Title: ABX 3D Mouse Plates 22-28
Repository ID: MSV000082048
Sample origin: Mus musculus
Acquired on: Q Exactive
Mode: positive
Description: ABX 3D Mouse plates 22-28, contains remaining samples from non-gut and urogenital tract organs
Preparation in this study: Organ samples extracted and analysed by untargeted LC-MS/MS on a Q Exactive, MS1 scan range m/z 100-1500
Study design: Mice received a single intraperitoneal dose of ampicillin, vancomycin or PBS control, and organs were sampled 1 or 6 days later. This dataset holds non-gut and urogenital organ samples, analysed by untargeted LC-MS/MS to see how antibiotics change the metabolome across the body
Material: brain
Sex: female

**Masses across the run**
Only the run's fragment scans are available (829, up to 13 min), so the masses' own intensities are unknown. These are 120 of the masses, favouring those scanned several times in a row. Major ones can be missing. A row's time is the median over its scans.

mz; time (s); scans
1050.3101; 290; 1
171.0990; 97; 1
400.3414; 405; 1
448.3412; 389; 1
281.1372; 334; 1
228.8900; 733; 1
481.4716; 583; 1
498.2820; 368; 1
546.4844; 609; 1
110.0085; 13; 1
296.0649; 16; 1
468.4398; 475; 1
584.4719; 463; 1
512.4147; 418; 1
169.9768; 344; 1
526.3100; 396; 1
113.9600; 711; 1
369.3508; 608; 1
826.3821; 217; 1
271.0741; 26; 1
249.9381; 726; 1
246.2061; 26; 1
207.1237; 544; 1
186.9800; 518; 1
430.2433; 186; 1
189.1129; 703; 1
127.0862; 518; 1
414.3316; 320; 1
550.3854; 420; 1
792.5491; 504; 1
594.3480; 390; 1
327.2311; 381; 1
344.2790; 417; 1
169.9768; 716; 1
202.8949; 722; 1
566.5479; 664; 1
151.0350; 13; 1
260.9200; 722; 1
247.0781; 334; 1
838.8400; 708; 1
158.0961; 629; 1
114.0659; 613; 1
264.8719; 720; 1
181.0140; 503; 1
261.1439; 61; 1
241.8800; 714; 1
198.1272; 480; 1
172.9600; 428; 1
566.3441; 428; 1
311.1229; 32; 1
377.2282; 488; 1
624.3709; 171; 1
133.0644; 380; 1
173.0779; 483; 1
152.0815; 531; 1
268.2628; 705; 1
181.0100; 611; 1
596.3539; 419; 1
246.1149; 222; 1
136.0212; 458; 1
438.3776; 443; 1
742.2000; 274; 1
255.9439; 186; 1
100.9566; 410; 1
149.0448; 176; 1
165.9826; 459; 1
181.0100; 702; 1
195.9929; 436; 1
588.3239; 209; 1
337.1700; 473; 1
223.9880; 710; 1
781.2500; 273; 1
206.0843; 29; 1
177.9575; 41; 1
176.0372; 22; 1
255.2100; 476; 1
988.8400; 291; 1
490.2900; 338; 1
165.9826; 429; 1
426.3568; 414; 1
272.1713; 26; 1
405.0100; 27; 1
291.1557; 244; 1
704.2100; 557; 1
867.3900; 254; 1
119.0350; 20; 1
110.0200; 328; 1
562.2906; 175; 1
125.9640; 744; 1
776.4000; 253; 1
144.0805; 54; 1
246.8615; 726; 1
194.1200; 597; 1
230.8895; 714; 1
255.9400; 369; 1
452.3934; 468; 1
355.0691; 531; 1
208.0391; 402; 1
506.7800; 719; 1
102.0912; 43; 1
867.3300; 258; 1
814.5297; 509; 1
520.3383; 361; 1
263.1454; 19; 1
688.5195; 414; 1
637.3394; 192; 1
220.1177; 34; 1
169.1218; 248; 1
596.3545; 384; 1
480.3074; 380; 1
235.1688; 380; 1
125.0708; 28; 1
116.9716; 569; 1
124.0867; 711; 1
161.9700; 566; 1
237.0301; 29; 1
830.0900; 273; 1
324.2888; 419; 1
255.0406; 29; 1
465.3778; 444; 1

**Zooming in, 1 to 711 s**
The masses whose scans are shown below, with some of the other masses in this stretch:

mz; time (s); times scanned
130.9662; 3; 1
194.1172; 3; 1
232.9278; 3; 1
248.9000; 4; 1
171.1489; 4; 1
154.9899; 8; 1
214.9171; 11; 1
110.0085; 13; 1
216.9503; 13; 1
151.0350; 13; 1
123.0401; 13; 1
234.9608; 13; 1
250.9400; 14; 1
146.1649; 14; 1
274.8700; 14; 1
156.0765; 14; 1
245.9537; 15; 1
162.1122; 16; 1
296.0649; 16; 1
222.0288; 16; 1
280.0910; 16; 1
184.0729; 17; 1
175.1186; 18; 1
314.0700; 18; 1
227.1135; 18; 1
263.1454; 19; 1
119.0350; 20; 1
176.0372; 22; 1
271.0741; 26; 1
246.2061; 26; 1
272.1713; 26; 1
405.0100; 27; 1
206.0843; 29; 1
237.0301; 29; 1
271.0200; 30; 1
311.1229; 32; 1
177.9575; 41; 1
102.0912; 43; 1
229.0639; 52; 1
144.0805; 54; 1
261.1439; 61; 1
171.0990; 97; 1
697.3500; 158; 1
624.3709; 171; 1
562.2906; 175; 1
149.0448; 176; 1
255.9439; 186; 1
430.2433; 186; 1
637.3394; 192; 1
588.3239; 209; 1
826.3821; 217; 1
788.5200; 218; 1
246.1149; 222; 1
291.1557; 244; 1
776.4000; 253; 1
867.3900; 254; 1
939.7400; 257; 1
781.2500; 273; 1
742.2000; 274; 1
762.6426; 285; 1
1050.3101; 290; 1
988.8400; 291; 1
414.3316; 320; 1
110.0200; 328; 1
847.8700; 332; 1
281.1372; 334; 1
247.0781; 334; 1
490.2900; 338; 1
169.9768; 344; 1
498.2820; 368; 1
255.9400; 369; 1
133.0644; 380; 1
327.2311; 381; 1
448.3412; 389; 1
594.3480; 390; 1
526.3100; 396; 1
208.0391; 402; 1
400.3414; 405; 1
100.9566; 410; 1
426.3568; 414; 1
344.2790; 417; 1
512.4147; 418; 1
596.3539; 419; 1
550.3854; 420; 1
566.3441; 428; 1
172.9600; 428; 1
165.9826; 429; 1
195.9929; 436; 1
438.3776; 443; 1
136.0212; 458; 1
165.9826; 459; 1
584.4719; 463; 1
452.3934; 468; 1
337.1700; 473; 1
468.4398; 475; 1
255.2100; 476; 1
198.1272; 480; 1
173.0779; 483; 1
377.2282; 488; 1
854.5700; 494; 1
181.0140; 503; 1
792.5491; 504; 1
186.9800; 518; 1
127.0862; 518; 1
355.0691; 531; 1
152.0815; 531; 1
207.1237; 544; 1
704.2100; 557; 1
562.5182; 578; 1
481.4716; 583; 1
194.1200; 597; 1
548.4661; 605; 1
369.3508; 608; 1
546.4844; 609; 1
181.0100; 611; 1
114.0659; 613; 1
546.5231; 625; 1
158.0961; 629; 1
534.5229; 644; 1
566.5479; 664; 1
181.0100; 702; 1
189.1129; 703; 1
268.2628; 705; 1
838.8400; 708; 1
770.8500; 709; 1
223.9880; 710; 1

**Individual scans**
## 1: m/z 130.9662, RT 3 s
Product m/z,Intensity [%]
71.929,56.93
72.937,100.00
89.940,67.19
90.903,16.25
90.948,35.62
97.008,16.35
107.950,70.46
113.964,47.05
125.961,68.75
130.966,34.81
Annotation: Likely iron adduct ion: FeC2H5NO2+.

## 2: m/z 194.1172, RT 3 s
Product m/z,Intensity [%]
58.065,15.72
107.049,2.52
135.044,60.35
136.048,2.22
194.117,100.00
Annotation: [M]+ of C11H16NO2; best candidate, uncertain: (4-carboxyphenyl)methyl-trimethylazanium, C[N+](C)(C)Cc1ccc(C(=O)O)cc1.
Peak assignments:
m/z 58.065 C3H8N+
m/z 107.049 C7H7O+
m/z 135.044 C8H7O2+
m/z 194.117 precursor
Chance of each structure for C11H16NO2 [M]+:
58% (4-carboxyphenyl)methyl-trimethylazanium, C[N+](C)(C)Cc1ccc(C(=O)O)cc1
6% (3-carboxyphenyl)methyl-trimethylazanium, C[N+](C)(C)Cc1cccc(C(=O)O)c1
36% other

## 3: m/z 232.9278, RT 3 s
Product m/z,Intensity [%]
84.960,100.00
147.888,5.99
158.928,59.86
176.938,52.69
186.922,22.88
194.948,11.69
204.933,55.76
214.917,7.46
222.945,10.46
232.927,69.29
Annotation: Likely inorganic or metal-containing ion.

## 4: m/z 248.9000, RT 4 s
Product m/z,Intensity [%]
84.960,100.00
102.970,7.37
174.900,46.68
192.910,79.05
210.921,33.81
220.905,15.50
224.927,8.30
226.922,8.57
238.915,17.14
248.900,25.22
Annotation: Likely inorganic or metal-containing ion.

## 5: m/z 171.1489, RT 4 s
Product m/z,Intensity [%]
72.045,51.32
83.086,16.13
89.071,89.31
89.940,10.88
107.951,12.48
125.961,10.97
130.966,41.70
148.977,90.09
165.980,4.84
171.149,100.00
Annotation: Tentative composition C9H19N2O+.

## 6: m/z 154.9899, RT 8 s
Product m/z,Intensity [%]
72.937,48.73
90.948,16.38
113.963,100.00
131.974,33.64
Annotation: Likely inorganic or metal-containing ion.

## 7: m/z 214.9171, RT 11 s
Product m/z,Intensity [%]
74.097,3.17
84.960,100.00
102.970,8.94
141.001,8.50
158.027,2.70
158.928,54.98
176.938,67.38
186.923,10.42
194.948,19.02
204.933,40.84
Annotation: Likely inorganic or metal-containing ion.

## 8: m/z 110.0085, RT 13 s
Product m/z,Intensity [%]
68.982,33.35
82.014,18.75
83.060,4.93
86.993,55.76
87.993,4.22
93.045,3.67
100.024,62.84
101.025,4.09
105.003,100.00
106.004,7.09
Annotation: Likely magnesium adduct ion: MgC3H4NO2+.

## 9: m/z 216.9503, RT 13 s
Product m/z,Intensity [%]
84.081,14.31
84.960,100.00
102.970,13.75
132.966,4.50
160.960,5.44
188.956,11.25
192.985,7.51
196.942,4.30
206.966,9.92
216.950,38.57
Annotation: Likely inorganic or metal-containing ion.

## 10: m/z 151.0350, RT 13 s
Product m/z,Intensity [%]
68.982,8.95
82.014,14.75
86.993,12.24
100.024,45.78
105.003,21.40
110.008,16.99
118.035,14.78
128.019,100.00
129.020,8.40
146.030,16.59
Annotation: Likely magnesium adduct ion: MgC5H7N2O2+.

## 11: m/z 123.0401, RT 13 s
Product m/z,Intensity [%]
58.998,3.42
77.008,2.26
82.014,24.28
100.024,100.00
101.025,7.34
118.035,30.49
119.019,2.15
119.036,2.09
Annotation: Likely magnesium adduct ion: MgC4H7N2O+.

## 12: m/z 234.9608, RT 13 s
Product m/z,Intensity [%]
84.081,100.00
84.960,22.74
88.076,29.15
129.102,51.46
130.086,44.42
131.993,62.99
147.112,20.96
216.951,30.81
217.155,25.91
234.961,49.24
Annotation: Likely inorganic or metal-containing ion. A better scan would help confirm this.

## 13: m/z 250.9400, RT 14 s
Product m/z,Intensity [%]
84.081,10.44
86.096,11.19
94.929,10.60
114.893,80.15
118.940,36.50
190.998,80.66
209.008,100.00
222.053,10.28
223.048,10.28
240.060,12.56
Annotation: No confident match or formula.

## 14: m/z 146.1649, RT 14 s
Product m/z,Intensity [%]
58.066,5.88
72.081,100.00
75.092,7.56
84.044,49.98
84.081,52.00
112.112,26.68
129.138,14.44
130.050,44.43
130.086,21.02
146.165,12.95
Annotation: C7H19N3, seen as [M+H]+; assigned to spermidine, NCCCCNCCCN. Some main peaks are unassigned, so the spectrum may be mixed.

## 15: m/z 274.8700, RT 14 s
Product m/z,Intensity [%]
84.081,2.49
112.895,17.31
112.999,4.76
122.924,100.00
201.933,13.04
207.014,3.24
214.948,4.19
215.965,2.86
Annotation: Likely inorganic or metal-containing ion.

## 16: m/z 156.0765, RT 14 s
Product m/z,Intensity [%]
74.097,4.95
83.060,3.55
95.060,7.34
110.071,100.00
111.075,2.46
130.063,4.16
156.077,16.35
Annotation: The ion is C6H10N3O2+. Likely class: Carboxylic acids and derivatives. Possibly formed in the source.
Peak assignments:
m/z 95.060 C5H7N2+
m/z 110.071 C5H8N3+
m/z 156.077 precursor

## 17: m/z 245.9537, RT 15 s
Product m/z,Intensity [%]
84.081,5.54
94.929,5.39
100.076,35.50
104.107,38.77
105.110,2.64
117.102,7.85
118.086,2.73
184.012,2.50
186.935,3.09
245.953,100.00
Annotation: Not annotated.

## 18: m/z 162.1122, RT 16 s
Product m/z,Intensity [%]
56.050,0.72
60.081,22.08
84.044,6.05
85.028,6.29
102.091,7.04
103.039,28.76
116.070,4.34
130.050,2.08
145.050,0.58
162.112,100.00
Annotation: The ion is C7H16NO3+.
Peak assignments:
m/z 60.081 C3H10N+
m/z 84.044 C4H6NO+
m/z 85.028 C4H5O2+
m/z 102.091 C5H12NO+
m/z 103.039 C4H7O3+
m/z 116.070 C5H10NO2+
m/z 162.112 precursor

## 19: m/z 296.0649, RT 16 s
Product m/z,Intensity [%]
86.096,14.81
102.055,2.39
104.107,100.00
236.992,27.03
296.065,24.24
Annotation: C8H20NO6P, seen as [M+K]+; assigned to Glycero-3-phosphocholine, C[N+](C)(C)CCOP(=O)([O-])OCC(O)CO.
Peak assignments:
m/z 86.096 C5H12N+
m/z 104.107 C5H14NO+ choline
m/z 236.992 C5H11KO6P+ (piece *CCOP(=O)([O-])OCC(O)CO)
m/z 296.065 precursor
Chance of each structure for C8H20NO6P [M+K]+:
95% Glycero-3-phosphocholine, C[N+](C)(C)CCOP(=O)([O-])OCC(O)CO
5% other

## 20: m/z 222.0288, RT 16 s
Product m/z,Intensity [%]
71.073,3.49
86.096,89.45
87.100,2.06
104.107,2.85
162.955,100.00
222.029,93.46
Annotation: C5H14NO4P, seen as [M+K]+; assigned to Phosphocholine, C[N+](C)(C)CCOP(=O)([O-])O.
Peak assignments:
m/z 86.096 C5H12N+
m/z 162.955 C2H5KO4P+
m/z 222.029 precursor
Chance of each structure for C5H14NO4P [M+K]+:
92% Phosphocholine, C[N+](C)(C)CCOP(=O)([O-])O
8% other

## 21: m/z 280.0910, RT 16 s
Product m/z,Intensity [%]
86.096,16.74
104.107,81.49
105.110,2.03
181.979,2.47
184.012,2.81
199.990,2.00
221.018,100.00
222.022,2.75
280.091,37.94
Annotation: Comes out with scan 19, and together they fit one molecule, C8H20NO6P, as [M+K]+ there and [M+Na]+ here. C8H20NO6P, seen as [M+Na]+; assigned to Glycero-3-phosphocholine, C[N+](C)(C)CCOP(=O)([O-])OCC(O)CO. Likely class: Glycerophospholipids.
Peak assignments:
m/z 86.096 C5H12N+
m/z 104.107 C5H14NO+ choline
m/z 221.018 C5H11NaO6P+ (piece *CCOP(=O)([O-])OCC(O)CO)
m/z 280.091 precursor
Chance of each structure for C8H20NO6P [M+Na]+:
98% Glycero-3-phosphocholine, C[N+](C)(C)CCOP(=O)([O-])OCC(O)CO
2% other

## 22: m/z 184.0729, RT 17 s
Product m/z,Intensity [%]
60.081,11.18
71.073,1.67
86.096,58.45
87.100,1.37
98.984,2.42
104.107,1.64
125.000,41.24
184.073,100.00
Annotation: Comes out with scan 20, and the two masses fit one molecule, C5H14NO4P, as [M+K]+ there and [M+H]+ here. Going by this scan only: [M]+ of Phosphocholine (C5H15NO4P); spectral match. C[N+](C)(C)CCOP(=O)(O)O. (Organic nitrogen compounds / Organonitrogen compounds).
Peak assignments:
m/z 60.081 C3H10N+ protonated trimethylamine
m/z 86.096 C5H12N+
m/z 98.984 H4O4P+
m/z 104.107 C5H14NO+ choline
m/z 125.000 C2H6O4P+
m/z 184.073 precursor

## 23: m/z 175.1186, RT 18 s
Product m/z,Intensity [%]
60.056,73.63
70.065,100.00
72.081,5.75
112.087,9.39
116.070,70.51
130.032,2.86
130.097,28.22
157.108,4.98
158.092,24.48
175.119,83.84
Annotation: Arginine, C6H14N4O2, [M+H]+, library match (level 2). SMILES C(N)(CCCNC(=N)N)C(=O)O Stereochemistry is not determined.
Peak assignments:
m/z 70.065 C4H8N+
m/z 72.081 C4H10N+
m/z 112.087 C5H10N3+
m/z 116.070 C5H10NO2+ (piece *CCCC(N)C(=O)O)
m/z 130.097 C5H12N3O+
m/z 157.108 C6H13N4O+
m/z 158.092 C6H12N3O2+
m/z 175.119 precursor

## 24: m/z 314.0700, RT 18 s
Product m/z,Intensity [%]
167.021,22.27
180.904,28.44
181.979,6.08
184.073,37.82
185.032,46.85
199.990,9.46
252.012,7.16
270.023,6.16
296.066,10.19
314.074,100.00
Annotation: Not annotated.

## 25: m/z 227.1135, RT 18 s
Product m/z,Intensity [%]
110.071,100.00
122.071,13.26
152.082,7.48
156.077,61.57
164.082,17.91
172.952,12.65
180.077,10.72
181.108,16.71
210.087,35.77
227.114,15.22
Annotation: Carnosine, C9H14N4O3, [M+H]+, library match (level 2). SMILES NCCC(O)=NC(Cc1cnc[nH]1)C(=O)O.
Peak assignments:
m/z 110.071 C5H8N3+ histidine immonium
m/z 122.071 C6H8N3+
m/z 152.082 C7H10N3O+
m/z 156.077 C6H10N3O2+
m/z 164.082 C8H10N3O+
m/z 180.077 C8H10N3O2+
m/z 181.108 C8H13N4O+
m/z 210.087 C9H12N3O3+
m/z 227.114 precursor

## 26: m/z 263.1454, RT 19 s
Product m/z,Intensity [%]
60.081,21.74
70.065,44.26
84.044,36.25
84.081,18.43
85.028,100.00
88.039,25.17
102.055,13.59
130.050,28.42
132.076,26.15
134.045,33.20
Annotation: Small ions: 60.081 C3H10N+.

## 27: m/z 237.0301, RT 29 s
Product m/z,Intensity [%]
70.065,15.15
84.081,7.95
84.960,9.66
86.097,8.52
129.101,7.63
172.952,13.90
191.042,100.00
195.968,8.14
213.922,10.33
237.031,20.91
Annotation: Tentative composition C8H10N2NaO3S+. This ion alone may not settle the call.
Peak assignments:
m/z 70.065 C4H8N+
m/z 84.081 C5H10N+
m/z 191.042 C7H8N2NaO3+
m/z 237.031 precursor

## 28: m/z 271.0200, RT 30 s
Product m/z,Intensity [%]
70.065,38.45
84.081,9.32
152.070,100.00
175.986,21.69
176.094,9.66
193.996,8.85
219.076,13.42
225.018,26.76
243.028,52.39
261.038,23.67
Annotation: Small ions: 70.065 C4H8N+.

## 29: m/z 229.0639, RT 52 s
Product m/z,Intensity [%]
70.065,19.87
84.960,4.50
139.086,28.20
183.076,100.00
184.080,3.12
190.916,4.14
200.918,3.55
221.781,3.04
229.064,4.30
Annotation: Formula candidates: C9H13N2O3S+ 0.87. The first would be C9H12N2O3S as [M+H]+. If C9H13N2O3S+: fragments: 183.076 C8H11N2O3+, 139.086 C7H11N2O+, 70.065 C4H8N+.

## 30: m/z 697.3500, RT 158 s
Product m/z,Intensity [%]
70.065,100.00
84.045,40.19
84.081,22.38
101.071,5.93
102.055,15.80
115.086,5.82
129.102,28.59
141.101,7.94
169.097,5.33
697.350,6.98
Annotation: Small ions: 169.097 C8H13N2O2+, 129.102 C6H13N2O+, 115.086 C5H11N2O+, 102.055 C4H8NO2+, 101.071 C4H9N2O+, 84.081 C5H10N+, 84.045 C4H6NO+, 70.065 C4H8N+.

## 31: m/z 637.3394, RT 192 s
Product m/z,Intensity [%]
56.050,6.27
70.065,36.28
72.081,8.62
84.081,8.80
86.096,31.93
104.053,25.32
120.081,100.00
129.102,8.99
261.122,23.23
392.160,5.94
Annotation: Small ions: 129.102 C6H13N2O+, 120.081 C8H10N+, 86.096 C5H12N+, 84.081 C5H10N+, 72.081 C4H10N+, 70.065 C4H8N+.

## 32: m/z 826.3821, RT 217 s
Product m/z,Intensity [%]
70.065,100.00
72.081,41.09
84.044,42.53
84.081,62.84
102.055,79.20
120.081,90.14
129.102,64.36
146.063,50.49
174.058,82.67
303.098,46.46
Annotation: Small ions: 129.102 C6H13N2O+, 120.081 C8H10N+, 102.055 C4H8NO2+, 84.081 C5H10N+, 84.044 C4H6NO+, 72.081 C4H10N+, 70.065 C4H8N+.

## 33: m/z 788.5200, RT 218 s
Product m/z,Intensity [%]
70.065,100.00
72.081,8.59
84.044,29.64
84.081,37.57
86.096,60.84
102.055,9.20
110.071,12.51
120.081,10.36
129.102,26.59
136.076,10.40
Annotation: Small ions: 136.076 C8H10NO+, 129.102 C6H13N2O+, 110.071 C5H8N3+, 102.055 C4H8NO2+, 86.096 C5H12N+, 84.081 C5H10N+, 84.044 C4H6NO+, 72.081 C4H10N+, 70.065 C4H8N+.

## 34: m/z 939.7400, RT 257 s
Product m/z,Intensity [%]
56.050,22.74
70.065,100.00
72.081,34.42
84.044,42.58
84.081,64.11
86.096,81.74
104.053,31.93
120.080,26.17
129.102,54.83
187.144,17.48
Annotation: Small ions: 129.102 C6H13N2O+, 120.080 C8H10N+, 86.096 C5H12N+, 84.081 C5H10N+, 84.044 C4H6NO+, 72.081 C4H10N+, 70.065 C4H8N+, 56.050 C3H6N+.

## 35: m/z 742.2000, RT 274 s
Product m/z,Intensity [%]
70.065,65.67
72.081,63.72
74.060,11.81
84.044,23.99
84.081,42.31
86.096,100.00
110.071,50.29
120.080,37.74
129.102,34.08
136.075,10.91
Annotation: Small ions: 136.075 C8H10NO+, 129.102 C6H13N2O+, 120.080 C8H10N+, 110.071 C5H8N3+, 86.096 C5H12N+, 84.081 C5H10N+, 84.044 C4H6NO+, 74.060 C3H8NO+, 72.081 C4H10N+, 70.065 C4H8N+.

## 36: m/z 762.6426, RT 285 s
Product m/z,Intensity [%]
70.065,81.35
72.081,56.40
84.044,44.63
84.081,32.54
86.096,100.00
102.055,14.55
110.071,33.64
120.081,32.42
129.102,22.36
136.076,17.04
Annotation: Small ions: 136.076 C8H10NO+, 129.102 C6H13N2O+, 120.081 C8H10N+, 110.071 C5H8N3+, 102.055 C4H8NO2+, 86.096 C5H12N+, 84.081 C5H10N+, 84.044 C4H6NO+, 72.081 C4H10N+, 70.065 C4H8N+.

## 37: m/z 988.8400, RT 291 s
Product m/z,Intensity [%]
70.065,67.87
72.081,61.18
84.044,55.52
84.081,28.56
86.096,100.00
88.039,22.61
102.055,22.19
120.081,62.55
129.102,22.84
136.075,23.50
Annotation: Small ions: 136.075 C8H10NO+, 129.102 C6H13N2O+, 120.081 C8H10N+, 102.055 C4H8NO2+, 88.039 C3H6NO2+, 86.096 C5H12N+, 84.081 C5H10N+, 84.044 C4H6NO+, 72.081 C4H10N+, 70.065 C4H8N+.

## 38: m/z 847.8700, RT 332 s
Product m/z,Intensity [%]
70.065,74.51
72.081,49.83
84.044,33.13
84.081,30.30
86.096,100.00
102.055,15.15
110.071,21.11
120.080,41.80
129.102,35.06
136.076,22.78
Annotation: Small ions: 136.076 C8H10NO+, 129.102 C6H13N2O+, 120.080 C8H10N+, 110.071 C5H8N3+, 102.055 C4H8NO2+, 86.096 C5H12N+, 84.081 C5H10N+, 84.044 C4H6NO+, 72.081 C4H10N+, 70.065 C4H8N+.

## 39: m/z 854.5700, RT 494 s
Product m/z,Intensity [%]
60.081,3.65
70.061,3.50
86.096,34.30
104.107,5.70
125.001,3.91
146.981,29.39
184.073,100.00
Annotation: [M+H]+ of PC 42:10, C50H80NO8P.
Peak assignments:
m/z 86.096 C5H12N+
m/z 104.107 C5H14NO+
m/z 184.073 C5H15NO4P+

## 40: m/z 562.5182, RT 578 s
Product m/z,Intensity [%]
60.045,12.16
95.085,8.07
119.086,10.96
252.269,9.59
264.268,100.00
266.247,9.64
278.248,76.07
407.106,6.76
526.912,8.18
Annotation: [M+H]+ of Cer 36:3;O2, C36H67NO3.
Peak assignments:
m/z 60.045 C2H6NO+
m/z 95.085 C7H11+
m/z 119.086 C9H11+
m/z 252.269 C17H34N+
m/z 264.268 C18H34N+
m/z 266.247 C17H32NO+
m/z 278.248 C18H32NO+

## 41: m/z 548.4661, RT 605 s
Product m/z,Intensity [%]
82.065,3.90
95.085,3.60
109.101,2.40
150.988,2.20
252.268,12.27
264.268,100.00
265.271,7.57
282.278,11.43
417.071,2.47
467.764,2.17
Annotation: The ion is C34H62NO4+.
Peak assignments:
m/z 252.268 C17H34N+
m/z 264.268 C18H34N+
m/z 282.278 C18H36NO+

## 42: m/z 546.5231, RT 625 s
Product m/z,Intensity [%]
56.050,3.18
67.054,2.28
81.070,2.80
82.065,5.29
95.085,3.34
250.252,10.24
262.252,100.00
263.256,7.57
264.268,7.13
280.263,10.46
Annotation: The ion is C36H68NO2+.
Peak assignments:
m/z 82.065 C5H8N+
m/z 250.252 C17H32N+
m/z 262.252 C18H32N+
m/z 264.268 C18H34N+
m/z 280.263 C18H34NO+

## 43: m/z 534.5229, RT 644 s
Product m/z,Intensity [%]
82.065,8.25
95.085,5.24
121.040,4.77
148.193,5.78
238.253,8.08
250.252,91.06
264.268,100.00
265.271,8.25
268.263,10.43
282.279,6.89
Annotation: Cer 35:1;O2, C35H69NO3, [M+H-H2O]+; ceramide by its class-specific fragments.
Peak assignments:
m/z 82.065 C5H8N+
m/z 95.085 C7H11+
m/z 238.253 C16H32N+
m/z 250.252 C17H32N+
m/z 264.268 C18H34N+
m/z 268.263 C17H34NO+
m/z 282.279 C18H36NO+

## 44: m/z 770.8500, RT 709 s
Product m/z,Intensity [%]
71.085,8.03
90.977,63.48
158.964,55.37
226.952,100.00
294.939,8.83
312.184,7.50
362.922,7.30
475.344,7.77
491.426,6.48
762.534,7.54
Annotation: Small ions: 71.085 C5H11+.

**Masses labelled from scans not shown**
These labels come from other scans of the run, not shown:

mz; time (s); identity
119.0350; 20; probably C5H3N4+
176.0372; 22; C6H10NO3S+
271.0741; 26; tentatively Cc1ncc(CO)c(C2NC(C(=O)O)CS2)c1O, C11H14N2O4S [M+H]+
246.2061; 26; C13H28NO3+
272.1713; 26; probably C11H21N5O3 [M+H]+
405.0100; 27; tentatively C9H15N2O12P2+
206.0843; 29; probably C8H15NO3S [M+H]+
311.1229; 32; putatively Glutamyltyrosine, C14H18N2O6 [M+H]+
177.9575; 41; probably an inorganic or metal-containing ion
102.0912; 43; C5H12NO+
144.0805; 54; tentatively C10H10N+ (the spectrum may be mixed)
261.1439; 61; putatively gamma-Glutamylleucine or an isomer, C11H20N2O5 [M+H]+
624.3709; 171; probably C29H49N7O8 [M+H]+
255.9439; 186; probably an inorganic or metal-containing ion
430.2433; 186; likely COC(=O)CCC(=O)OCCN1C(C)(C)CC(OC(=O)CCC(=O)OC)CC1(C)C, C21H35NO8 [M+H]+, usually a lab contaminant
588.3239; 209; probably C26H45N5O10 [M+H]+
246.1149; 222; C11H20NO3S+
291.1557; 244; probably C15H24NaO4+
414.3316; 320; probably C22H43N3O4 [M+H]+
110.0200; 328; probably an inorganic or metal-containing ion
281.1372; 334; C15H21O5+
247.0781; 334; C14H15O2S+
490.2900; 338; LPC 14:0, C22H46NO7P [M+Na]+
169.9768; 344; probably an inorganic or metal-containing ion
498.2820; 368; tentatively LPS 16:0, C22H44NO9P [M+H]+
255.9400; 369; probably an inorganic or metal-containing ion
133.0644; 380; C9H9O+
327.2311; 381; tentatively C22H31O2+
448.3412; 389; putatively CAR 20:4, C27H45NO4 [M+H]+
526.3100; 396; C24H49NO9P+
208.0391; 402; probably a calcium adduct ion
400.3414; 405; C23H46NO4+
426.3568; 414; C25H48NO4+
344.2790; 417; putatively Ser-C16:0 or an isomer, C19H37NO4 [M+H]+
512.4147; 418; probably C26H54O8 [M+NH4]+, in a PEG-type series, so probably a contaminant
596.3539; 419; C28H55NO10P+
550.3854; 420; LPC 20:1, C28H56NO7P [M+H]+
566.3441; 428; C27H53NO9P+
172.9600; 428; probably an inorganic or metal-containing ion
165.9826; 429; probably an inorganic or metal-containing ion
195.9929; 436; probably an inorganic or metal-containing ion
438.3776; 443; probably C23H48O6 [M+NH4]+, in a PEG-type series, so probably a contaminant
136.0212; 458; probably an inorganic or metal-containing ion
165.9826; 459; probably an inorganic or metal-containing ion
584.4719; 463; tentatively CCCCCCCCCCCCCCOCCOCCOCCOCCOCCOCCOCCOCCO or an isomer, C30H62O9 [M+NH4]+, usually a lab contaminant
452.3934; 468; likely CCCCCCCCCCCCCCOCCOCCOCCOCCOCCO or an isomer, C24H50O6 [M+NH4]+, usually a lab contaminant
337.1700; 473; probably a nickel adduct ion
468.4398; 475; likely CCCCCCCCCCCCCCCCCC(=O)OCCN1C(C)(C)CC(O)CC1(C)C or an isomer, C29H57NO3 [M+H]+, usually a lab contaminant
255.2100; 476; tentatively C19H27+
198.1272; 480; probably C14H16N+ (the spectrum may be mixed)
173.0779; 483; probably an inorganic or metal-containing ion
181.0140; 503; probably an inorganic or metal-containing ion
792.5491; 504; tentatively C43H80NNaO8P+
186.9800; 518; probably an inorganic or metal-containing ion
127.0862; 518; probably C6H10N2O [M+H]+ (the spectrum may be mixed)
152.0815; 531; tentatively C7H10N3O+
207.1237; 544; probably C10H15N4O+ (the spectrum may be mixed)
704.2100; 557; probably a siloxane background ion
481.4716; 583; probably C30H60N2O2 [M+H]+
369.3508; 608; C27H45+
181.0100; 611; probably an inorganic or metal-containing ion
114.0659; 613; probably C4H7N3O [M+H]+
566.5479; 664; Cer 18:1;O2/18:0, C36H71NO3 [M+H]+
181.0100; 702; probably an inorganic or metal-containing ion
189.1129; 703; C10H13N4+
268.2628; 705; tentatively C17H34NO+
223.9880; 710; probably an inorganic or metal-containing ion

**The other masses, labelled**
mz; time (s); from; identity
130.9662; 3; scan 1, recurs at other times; probably an iron adduct ion (perhaps background, or a peak's tail)
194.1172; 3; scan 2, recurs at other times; tentatively (4-carboxyphenyl)methyl-trimethylazanium, C11H16NO2 [M]+, usually a lab contaminant (perhaps background, or a peak's tail)
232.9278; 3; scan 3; probably an inorganic or metal-containing ion
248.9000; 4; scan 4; probably an inorganic or metal-containing ion
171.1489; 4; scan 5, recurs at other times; tentatively C9H19N2O+ (perhaps background, or a peak's tail)
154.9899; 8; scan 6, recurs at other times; probably an inorganic or metal-containing ion (perhaps background, or a peak's tail)
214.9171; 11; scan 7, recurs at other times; probably an inorganic or metal-containing ion (perhaps background, or a peak's tail)
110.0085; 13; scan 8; probably a magnesium adduct ion
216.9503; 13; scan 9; probably an inorganic or metal-containing ion
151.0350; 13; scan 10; probably a magnesium adduct ion
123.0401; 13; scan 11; probably a magnesium adduct ion
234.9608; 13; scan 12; probably an inorganic or metal-containing ion
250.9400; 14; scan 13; unlabelled
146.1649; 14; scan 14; likely spermidine, C7H19N3 [M+H]+ (the spectrum may be mixed)
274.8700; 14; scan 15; probably an inorganic or metal-containing ion
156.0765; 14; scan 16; C6H10N3O2+
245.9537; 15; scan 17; unlabelled
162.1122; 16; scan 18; C7H16NO3+
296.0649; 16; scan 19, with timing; probably [M+K]+ of the molecule that gives 280.0910 (Glycero-3-phosphocholine)
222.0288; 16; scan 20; Phosphocholine, C5H14NO4P [M+K]+
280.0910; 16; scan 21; Glycero-3-phosphocholine, C8H20NO6P [M+Na]+
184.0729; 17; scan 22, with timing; putatively Phosphocholine, C5H15NO4P [M]+, though it may just be [M+H]+ of the molecule that gives 222.0288 (Phosphocholine)
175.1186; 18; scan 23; putatively Arginine, C6H14N4O2 [M+H]+
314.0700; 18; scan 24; unlabelled
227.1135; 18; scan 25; putatively Carnosine, C9H14N4O3 [M+H]+
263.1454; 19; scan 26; unlabelled
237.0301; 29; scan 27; tentatively C8H10N2NaO3S+
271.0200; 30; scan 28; unlabelled
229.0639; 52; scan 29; unlabelled
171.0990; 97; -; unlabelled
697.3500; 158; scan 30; unlabelled
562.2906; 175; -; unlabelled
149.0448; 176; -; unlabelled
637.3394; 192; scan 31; unlabelled
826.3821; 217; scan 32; unlabelled
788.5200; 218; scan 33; unlabelled
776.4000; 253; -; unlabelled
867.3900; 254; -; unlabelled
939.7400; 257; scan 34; unlabelled
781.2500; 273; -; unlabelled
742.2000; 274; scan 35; unlabelled
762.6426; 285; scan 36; unlabelled
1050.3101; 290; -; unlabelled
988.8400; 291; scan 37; unlabelled
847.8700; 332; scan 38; unlabelled
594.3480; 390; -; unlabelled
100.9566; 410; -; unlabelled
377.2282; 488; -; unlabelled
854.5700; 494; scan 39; PC 42:10, C50H80NO8P [M+H]+
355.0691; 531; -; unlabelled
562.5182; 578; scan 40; Cer 36:3;O2, C36H67NO3 [M+H]+
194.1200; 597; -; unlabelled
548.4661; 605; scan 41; C34H62NO4+
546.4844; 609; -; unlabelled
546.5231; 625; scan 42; C36H68NO2+
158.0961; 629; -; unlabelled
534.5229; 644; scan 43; Cer 35:1;O2, C35H69NO3 [M+H-H2O]+
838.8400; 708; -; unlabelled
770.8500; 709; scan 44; unlabelled

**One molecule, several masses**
- At 16 s, 2 masses probably come from one molecule, Glycero-3-phosphocholine (C8H20NO6P): 280.0910 [M+Na]+ and 296.0649 [M+K]+.